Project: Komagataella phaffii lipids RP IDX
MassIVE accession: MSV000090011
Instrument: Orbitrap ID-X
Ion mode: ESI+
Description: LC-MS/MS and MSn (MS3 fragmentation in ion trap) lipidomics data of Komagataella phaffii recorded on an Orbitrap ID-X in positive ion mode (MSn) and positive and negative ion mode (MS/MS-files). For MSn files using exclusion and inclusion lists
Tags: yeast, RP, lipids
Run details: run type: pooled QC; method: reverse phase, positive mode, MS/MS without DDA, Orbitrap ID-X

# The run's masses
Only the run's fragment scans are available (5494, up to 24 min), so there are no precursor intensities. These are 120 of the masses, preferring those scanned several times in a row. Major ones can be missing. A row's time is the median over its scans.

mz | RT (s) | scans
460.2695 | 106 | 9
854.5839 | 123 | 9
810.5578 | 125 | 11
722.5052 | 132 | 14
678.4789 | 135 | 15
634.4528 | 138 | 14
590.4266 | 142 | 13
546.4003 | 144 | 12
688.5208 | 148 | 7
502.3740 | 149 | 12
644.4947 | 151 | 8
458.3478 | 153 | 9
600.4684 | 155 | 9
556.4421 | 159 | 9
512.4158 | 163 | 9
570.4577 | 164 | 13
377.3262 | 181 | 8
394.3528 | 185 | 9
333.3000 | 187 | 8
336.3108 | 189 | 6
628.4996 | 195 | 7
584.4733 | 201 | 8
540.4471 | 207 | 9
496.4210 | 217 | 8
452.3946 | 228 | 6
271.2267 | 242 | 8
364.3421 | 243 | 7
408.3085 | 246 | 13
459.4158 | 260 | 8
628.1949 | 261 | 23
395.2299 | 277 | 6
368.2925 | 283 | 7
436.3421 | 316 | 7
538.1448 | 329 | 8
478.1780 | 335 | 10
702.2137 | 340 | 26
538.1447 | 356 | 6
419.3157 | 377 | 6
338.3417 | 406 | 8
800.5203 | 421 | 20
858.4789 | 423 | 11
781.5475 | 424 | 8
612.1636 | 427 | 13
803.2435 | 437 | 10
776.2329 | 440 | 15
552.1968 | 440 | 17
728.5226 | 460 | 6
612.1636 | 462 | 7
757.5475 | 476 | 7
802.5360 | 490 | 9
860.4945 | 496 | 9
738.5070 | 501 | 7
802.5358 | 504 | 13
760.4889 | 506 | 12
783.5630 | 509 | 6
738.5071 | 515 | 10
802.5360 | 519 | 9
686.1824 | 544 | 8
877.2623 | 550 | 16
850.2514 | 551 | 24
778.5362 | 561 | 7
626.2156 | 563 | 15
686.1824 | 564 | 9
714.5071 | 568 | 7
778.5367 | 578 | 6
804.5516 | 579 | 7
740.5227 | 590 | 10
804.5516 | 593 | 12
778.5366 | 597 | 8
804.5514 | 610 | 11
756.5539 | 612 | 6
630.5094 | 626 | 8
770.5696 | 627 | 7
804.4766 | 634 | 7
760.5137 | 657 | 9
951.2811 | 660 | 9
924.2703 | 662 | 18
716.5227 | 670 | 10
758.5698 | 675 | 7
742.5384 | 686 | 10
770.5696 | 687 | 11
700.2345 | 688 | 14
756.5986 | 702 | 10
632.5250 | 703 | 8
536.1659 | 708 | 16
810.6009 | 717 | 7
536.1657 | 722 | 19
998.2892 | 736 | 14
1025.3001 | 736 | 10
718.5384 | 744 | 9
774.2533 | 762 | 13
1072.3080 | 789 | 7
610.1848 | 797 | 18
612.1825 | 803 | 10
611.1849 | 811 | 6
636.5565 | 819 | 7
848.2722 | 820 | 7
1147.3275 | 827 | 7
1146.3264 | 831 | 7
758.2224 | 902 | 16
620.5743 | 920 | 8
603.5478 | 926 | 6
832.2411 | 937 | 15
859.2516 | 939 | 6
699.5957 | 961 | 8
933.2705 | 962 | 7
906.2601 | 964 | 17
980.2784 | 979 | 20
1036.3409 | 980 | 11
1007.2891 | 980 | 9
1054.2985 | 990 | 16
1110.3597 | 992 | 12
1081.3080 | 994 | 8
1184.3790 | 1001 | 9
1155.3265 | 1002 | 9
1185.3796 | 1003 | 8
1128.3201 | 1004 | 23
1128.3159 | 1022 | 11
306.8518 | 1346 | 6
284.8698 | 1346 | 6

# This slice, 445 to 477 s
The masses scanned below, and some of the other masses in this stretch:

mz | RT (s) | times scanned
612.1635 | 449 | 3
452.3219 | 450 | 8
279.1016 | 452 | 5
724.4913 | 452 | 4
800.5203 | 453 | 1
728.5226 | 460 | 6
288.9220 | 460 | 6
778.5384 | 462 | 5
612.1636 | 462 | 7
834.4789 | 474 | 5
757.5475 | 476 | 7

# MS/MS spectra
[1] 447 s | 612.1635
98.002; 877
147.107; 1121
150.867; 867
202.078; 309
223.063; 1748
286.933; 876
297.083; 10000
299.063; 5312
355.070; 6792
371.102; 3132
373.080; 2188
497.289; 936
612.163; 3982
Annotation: Likely siloxane background ion. A better scan would help confirm this. (p = 0.93)

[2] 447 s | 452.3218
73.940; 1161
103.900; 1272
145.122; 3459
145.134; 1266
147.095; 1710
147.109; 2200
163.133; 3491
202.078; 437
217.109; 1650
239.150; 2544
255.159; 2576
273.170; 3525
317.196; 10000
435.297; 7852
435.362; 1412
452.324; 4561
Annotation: By mass alone: 163.133 C8H19O3+, 145.134 C7H17N2O+, 145.122 C8H17O2+.

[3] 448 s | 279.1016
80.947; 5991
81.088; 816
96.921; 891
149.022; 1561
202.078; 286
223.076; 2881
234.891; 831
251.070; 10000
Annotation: Neutral losses: C2H4 to 251.070. Best ion formula, uncertain: C18H15O3+. (p = 0.67)

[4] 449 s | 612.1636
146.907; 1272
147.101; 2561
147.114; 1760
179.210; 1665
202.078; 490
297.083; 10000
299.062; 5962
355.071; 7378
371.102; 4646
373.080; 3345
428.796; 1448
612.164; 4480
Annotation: Likely siloxane background ion. A better scan would help confirm this. (p = 0.93)

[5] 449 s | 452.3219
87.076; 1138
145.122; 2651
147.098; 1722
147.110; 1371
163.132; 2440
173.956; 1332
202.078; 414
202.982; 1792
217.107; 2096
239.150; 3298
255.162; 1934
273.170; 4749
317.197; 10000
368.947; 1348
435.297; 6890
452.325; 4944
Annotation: Best ion formula, uncertain: C22H46NO8+.

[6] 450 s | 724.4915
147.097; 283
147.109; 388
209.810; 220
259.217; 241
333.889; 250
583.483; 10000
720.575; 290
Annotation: Best ion formula, uncertain: C40H71NO8P+. A better scan would help confirm this. (p = 0.81)

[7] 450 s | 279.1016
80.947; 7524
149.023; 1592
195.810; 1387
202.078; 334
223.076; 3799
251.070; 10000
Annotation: Neutral losses: C2H4 to 251.070. Best ion formula, uncertain: C18H15O3+. (p = 0.67)

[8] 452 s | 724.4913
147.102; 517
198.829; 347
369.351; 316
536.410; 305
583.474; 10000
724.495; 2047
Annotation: Fragments are those of a phosphatidylethanolamine. Mass fits PE 35:5, C40H70NO8P, as [M+H]+. Only the total of carbons and double bonds is known.

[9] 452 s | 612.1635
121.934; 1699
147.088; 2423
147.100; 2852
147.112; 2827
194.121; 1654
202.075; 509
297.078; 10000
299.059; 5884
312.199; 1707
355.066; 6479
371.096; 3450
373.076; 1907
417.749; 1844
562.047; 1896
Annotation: Likely siloxane background ion. A better scan would help confirm this. (p = 0.93)

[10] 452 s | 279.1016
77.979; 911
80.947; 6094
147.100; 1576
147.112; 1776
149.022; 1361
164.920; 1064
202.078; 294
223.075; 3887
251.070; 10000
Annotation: Neutral losses: C2H4 to 251.070. Best ion formula, uncertain: C18H15O3+. (p = 0.67)

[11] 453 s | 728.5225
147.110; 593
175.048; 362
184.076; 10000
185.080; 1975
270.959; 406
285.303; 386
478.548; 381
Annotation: Ion C40H75NO8P+, likely [M+H]+ of C40H74NO8P; structure open. (p = 0.85)

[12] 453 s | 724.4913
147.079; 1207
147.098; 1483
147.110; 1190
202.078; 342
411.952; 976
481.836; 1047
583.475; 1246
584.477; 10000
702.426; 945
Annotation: Best ion formula, uncertain: C40H71NO8P+.

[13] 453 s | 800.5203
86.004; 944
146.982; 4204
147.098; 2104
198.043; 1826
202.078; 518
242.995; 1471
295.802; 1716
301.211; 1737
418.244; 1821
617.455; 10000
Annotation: A weak lead: PC 36:6, C44H76NO8P, [M+Na]+. (p = 0.57)

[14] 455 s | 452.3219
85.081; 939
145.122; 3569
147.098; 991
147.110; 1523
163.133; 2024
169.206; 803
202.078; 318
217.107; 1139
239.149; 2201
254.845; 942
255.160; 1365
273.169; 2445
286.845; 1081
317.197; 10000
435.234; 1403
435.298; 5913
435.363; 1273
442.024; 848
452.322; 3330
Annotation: By mass alone: 163.133 C8H19O3+, 145.122 C8H17O2+.

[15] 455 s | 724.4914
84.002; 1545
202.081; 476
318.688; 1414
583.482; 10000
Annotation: Best ion formula, uncertain: C40H71NO8P+. A better scan would help confirm this.

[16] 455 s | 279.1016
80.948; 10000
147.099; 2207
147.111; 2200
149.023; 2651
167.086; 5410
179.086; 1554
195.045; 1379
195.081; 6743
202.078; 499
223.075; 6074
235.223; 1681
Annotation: Best ion formula, uncertain: C18H15O3+. (p = 0.57)

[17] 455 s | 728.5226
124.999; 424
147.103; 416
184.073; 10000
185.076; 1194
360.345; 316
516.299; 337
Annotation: PC 32:3, C40H74NO8P, [M+H]+; phosphatidylcholine by its class-specific fragments.

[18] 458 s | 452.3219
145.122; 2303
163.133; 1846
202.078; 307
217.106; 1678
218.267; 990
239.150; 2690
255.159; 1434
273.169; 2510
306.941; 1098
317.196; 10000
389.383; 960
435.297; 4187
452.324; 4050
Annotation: Best ion formula, uncertain: C22H46NO8+.

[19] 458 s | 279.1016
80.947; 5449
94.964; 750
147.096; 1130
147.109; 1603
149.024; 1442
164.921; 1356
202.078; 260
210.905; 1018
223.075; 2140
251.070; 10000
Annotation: Neutral losses: C2H4 to 251.070. Best ion formula, uncertain: C18H15O3+. (p = 0.67)

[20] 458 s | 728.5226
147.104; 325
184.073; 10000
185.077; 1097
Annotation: Ion C40H75NO8P+, likely [M+H]+ of C40H74NO8P; structure open. (p = 0.92) Likely class: Glycerophospholipids.

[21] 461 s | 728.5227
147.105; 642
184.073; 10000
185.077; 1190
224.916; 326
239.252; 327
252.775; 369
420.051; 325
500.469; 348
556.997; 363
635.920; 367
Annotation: Fragments are those of a phosphatidylcholine. Mass fits PC 32:3, C40H74NO8P, as [M+H]+. Sum composition; the individual chains are not resolved.

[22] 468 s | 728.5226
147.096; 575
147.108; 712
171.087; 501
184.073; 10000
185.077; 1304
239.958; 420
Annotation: PC 32:3, C40H74NO8P, [M+H]+; phosphatidylcholine by its class-specific fragments.

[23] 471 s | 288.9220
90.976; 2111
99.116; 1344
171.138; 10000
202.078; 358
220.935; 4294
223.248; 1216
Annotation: Unassigned.

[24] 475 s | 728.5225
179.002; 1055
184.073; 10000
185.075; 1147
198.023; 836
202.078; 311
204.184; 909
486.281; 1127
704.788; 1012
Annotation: Level 3: PC 32:3 | C40H74NO8P | [M+H]+. Only the total of carbons and double bonds is known.

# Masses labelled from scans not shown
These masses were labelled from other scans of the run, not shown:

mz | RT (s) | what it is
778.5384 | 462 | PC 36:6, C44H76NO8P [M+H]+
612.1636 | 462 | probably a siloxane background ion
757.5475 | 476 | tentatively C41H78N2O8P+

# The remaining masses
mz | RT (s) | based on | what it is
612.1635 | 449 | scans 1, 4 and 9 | probably a siloxane background ion
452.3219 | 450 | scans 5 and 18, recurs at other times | tentatively C22H46NO8+ (perhaps background, or a peak's tail)
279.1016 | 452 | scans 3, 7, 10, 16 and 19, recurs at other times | tentatively C18H15O3+ (perhaps background, or a peak's tail)
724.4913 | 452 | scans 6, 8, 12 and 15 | PE 35:5, C40H70NO8P [M+H]+
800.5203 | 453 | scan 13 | tentatively PC 36:6, C44H76NO8P [M+Na]+
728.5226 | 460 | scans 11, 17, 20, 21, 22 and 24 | PC 32:3, C40H74NO8P [M+H]+
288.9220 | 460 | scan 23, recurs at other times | unlabelled (perhaps background, or a peak's tail)
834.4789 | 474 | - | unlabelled